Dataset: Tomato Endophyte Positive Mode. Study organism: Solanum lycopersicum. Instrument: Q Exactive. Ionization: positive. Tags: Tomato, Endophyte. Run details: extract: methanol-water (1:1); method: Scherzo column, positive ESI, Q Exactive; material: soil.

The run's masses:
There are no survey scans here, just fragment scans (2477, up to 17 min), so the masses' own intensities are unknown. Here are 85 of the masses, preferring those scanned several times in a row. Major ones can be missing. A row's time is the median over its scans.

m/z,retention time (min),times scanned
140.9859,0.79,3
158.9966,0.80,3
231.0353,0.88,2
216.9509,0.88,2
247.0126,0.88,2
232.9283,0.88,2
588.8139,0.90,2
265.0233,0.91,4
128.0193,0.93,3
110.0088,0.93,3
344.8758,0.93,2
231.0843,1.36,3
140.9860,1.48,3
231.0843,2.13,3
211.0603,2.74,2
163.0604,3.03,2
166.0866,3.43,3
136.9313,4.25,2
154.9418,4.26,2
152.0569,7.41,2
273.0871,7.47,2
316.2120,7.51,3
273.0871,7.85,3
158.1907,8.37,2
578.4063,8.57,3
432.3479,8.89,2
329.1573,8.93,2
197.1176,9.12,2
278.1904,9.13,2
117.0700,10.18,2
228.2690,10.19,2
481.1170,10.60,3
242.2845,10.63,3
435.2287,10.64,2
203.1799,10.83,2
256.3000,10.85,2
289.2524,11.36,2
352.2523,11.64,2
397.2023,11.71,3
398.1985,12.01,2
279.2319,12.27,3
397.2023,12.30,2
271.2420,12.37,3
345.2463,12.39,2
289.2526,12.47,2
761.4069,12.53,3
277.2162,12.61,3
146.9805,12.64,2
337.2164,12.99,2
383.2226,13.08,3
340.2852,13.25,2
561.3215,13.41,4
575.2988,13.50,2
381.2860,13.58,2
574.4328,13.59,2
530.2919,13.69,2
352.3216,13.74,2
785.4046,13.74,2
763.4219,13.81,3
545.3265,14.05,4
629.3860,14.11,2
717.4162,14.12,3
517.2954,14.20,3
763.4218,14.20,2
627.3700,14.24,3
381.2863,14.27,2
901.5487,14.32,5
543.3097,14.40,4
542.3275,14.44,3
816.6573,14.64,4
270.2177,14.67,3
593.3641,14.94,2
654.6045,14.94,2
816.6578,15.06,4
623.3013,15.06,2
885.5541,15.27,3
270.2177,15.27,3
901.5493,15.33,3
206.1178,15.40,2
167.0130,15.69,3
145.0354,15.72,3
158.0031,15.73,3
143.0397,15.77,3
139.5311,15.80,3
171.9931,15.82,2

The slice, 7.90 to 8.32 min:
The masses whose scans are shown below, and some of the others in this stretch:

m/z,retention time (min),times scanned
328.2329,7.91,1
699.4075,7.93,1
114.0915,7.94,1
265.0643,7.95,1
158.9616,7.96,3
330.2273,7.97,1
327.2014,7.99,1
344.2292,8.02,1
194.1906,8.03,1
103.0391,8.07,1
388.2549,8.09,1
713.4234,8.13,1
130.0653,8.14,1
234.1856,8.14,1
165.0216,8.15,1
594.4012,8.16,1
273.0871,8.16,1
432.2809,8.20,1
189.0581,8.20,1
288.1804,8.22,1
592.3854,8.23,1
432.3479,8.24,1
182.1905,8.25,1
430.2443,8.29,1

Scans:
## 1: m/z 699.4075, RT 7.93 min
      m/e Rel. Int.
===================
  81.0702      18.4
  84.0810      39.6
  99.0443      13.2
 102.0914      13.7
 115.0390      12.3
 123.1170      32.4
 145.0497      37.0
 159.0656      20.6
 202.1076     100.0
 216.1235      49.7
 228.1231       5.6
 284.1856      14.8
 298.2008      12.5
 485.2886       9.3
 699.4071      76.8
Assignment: Tentative composition C36H55N6O8+. Another ion of the same compound would help confirm this.
Annotated peaks: 699.4071 C36H55N6O8+ (precursor); 284.1856 C15H26NO4+; 228.1231 C11H18NO4+; 216.1235 C10H18NO4+; 202.1076 C9H16NO4+; 159.0656 C7H11O4+; 145.0497 C6H9O4+; 123.1170 C9H15+; 115.0390 C5H7O3+; 102.0914 C5H12NO+; 99.0443 C5H7O2+; 84.0810 C5H10N+; 81.0702 C6H9+

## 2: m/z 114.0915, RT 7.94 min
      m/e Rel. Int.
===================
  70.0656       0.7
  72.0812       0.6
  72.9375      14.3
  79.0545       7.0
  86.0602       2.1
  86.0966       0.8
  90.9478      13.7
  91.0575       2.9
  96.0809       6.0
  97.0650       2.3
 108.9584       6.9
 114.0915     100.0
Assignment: Tentative composition C6H12NO+.

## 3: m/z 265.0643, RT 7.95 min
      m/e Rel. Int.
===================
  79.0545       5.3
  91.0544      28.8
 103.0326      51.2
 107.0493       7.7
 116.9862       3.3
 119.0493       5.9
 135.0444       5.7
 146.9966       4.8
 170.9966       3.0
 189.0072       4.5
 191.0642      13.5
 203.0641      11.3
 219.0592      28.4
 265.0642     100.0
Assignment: Ion C12H13N2O3S+, likely [M+H]+ of C12H12N2O3S; structure open.
Annotated peaks: 265.0642 C12H13N2O3S+ (precursor); 219.0592 C11H11N2OS+ (CH2O2 lost); 203.0641 C11H11N2S+ (CH2O3 lost); 191.0642 C10H11N2S+ (C2H2O3 lost); 135.0444 C8H7O2+ (C4H6N2OS lost); 119.0493 C8H7O+ (C4H6N2O2S lost); 107.0493 C7H7O+ (C5H6N2O2S lost); 103.0326 C3H7N2S+ (C9H6O3 lost); 91.0544 C7H7+ (C5H6N2O3S lost); 79.0545 C6H7+ (C6H6N2O3S lost)

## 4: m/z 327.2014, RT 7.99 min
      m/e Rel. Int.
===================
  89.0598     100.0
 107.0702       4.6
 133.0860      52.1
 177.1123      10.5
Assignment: heptaethylene glycol, OCCOCCOCCOCCOCCOCCOCCO; C14H30O8, [M+H]+. No standard was run. Class: Organooxygen compounds.
Annotated peaks: 177.1123 C8H17O4+ (C6H14O4 lost); 133.0860 C6H13O3+ (C8H18O5 lost); 107.0702 C4H11O3+; 89.0598 C4H9O2+
Possible structures for C14H30O8 [M+H]+ (probability): heptaethylene glycol, OCCOCCOCCOCCOCCOCCOCCO: 0.97; other: 0.03

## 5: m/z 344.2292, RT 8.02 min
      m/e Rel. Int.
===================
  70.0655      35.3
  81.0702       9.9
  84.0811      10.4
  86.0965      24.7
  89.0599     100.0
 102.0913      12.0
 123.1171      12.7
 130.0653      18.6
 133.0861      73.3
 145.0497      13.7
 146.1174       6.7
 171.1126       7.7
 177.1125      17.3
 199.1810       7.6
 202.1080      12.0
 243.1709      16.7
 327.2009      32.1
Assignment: Comes out with scan 4, and together they fit one molecule, C14H30O8, as [M+H]+ there and [M+NH4]+ here. So this ion is probably C14H34NO8+.
Annotated peaks: 327.2009 C14H31O8+ (NH3 lost); 177.1125 C8H17O4+; 145.0497 C6H9O4+; 133.0861 C6H13O3+; 123.1171 C9H15+; 89.0599 C4H9O2+; 81.0702 C6H9+

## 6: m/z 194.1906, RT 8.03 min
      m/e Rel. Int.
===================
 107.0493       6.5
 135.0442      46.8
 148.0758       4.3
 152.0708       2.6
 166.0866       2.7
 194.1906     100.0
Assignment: Unassigned.

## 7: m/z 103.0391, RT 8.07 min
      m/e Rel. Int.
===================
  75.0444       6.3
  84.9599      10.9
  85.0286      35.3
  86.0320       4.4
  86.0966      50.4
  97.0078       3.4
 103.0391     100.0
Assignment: Neutral losses: H2O to 85.0286, CO to 75.0444. Small ions: 85.0286 C4H5O2+, 75.0444 C3H7O2+.

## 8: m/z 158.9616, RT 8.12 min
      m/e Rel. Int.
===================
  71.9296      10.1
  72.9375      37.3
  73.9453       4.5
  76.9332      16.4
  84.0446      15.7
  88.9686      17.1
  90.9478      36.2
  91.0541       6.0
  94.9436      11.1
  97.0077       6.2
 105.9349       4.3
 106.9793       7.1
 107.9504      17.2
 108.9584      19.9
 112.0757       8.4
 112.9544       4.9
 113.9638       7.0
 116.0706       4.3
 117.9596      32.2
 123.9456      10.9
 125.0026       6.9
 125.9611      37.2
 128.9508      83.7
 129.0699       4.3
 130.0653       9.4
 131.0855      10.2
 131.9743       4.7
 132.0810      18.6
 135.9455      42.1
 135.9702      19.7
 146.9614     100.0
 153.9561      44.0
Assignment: Likely salt cluster ion.

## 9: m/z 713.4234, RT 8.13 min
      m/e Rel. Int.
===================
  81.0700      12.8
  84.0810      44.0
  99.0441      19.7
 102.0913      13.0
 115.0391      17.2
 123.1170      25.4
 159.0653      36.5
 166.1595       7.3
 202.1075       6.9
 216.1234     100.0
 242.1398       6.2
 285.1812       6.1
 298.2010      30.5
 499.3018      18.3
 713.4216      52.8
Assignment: Tentative composition C36H61N2O12+.
Annotated peaks: 713.4216 C36H61N2O12+ (precursor); 499.3018 C25H43N2O8+; 298.2010 C16H28NO4+; 285.1812 C14H25N2O4+; 242.1398 C12H20NO4+; 216.1234 C10H18NO4+; 202.1075 C9H16NO4+; 166.1595 C11H20N+; 159.0653 C7H11O4+; 123.1170 C9H15+; 115.0391 C5H7O3+; 102.0913 C5H12NO+; 99.0441 C5H7O2+; 84.0810 C5H10N+; 81.0700 C6H9+

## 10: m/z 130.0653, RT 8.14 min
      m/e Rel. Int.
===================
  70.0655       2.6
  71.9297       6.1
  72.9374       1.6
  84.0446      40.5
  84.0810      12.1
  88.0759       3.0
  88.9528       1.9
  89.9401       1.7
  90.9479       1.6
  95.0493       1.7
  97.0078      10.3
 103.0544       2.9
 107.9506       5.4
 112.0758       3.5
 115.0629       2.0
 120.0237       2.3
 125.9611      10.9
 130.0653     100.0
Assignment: Tentative composition C9H8N+. May be an in-source fragment.

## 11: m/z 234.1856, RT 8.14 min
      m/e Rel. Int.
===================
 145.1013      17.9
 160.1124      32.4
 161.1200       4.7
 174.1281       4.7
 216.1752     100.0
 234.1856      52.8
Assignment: Ion C15H24NO+, likely [M+H]+ of C15H23NO; structure open.
Annotated peaks: 234.1856 C15H24NO+ (precursor); 216.1752 C15H22N+ (H2O lost); 174.1281 C12H16N+ (C3H8O lost); 160.1124 C11H14N+ (C4H10O lost); 145.1013 C11H13+ (C4H11NO lost)
Possible structures for C15H23NO [M+H]+ (probability): Cananodine, Cc1ccc2c(n1)CC(C(C)(C)O)CCC2C: 0.10; other: 0.90

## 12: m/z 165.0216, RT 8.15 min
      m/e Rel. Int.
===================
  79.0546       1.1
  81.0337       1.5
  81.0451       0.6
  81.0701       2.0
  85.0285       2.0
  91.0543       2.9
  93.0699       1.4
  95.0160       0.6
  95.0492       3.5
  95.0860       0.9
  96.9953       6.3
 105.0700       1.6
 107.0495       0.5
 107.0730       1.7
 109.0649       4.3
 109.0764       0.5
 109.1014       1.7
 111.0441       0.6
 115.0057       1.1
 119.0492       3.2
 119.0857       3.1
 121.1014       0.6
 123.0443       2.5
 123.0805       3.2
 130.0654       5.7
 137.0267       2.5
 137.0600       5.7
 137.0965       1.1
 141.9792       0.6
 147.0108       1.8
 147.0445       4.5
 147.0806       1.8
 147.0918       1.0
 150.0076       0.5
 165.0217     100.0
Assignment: Neutral losses: H2O to 147.0108, CO to 137.0267. Small ions: 85.0285 C4H5O2+.

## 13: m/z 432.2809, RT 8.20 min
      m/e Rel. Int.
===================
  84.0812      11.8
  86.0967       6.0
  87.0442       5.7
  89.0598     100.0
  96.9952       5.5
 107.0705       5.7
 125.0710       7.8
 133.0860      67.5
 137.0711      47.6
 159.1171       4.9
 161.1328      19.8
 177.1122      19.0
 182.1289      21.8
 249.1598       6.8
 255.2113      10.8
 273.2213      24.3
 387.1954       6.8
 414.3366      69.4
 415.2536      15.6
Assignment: Tentatively Nonaethylene glycol, OCCOCCOCCOCCOCCOCCOCCOCCOCCO (C18H38O10, [M+NH4]+). Class: Organooxygen compounds.
Annotated peaks: 415.2536 C18H39O10+ (NH3 lost); 177.1122 C8H17O4+; 161.1328 C12H17+; 159.1171 C12H15+; 133.0860 C6H13O3+; 107.0705 C4H11O3+; 89.0598 C4H9O2+; 87.0442 C4H7O2+
Possible structures for C18H38O10 [M+NH4]+ (probability): Nonaethylene glycol, OCCOCCOCCOCCOCCOCCOCCOCCOCCO: 0.64; other: 0.36

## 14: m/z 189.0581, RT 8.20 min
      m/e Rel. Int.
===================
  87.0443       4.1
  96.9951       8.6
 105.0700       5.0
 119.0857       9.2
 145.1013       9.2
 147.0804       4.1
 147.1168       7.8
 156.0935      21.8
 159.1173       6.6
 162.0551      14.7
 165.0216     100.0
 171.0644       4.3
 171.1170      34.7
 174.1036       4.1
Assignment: No annotation.

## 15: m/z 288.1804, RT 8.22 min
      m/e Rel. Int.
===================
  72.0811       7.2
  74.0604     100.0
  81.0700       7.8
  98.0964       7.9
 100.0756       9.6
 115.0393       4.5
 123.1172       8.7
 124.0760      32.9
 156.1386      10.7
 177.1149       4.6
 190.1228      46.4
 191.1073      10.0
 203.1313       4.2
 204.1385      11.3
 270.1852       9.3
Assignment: Neutral losses: C5H8O4 to 156.1386. Formula candidates: C14H26NO5+ 0.81. Under C14H26NO5+: assigned ions: 204.1385 C13H18NO+, 191.1073 C12H15O2+, 190.1228 C12H16NO+, 156.1386 C9H18NO+, 124.0760 C7H10NO+, 123.1172 C9H15+, 115.0393 C5H7O3+, 100.0756 C5H10NO+, 98.0964 C6H12N+, 81.0700 C6H9+, 74.0604 C3H8NO+, 72.0811 C4H10N+.

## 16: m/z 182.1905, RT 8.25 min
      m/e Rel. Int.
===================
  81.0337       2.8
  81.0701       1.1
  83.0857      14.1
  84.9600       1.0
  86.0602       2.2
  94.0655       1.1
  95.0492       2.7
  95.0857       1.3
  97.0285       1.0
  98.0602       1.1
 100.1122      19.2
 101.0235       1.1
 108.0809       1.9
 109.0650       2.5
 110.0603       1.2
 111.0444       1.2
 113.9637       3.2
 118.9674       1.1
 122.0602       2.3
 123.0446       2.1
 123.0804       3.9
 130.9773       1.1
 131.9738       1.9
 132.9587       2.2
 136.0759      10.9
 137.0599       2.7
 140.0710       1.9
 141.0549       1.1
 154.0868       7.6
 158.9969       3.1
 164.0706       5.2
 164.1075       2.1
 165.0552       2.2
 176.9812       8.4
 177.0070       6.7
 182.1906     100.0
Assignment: The ion is C12H24N+.

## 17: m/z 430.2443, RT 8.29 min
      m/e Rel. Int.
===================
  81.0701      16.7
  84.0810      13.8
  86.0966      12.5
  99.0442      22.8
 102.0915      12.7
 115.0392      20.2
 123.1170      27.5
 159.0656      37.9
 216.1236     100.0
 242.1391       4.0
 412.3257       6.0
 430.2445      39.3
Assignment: [M+H]+ of C21H35NO8, probably COC(=O)CCC(=O)OCCN1C(C)(C)CC(OC(=O)CCC(=O)OC)CC1(C)C. Class: Carboxylic acids and derivatives.
Annotated peaks: 430.2445 C21H36NO8+ (precursor); 242.1391 C12H20NO4+ (C9H16O4 lost); 216.1236 C10H18NO4+; 159.0656 C7H11O4+; 123.1170 C9H15+; 115.0392 C5H7O3+; 102.0915 C5H12NO+; 99.0442 C5H7O2+; 86.0966 C5H12N+; 84.0810 C5H10N+ tetrahydropyridinium (piperidine type); 81.0701 C6H9+
Possible structures for C21H35NO8 [M+H]+ (probability): COC(=O)CCC(=O)OCCN1C(C)(C)CC(OC(=O)CCC(=O)OC)CC1(C)C: 0.76; other: 0.24

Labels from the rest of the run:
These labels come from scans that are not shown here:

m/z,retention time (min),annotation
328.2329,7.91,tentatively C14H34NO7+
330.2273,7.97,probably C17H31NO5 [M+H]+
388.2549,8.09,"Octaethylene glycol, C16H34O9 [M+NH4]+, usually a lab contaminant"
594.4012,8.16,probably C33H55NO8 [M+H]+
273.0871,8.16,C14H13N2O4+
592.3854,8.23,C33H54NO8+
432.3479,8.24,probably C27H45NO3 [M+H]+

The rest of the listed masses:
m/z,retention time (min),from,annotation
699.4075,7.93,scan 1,tentatively C36H55N6O8+
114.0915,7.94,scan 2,tentatively C6H12NO+
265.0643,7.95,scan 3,probably C12H12N2O3S [M+H]+
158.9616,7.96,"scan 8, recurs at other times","probably a salt cluster ion (perhaps background, or a peak's tail)"
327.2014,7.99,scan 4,"heptaethylene glycol, C14H30O8 [M+H]+, usually a lab contaminant"
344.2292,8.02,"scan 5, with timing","probably [M+NH4]+ of the molecule that gives 327.2014 (heptaethylene glycol), usually a lab contaminant"
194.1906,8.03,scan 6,unassigned
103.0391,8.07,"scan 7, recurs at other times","unassigned (perhaps background, or a peak's tail)"
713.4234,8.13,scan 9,tentatively C36H61N2O12+
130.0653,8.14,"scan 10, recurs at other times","tentatively C9H8N+ (perhaps background, or a peak's tail)"
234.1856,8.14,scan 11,probably C15H23NO [M+H]+
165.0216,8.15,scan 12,unassigned
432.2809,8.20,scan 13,"tentatively Nonaethylene glycol, C18H38O10 [M+NH4]+, usually a lab contaminant"
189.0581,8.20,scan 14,unassigned
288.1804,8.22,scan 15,unassigned
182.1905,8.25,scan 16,probably C12H24N+
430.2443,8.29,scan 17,"likely COC(=O)CCC(=O)OCCN1C(C)(C)CC(OC(=O)CCC(=O)OC)CC1(C)C, C21H35NO8 [M+H]+, usually a lab contaminant"

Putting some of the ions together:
- At 7.99 min, 2 masses probably come from one molecule, heptaethylene glycol (C14H30O8), usually a lab contaminant: 327.2014 [M+H]+ and 344.2292 [M+NH4]+.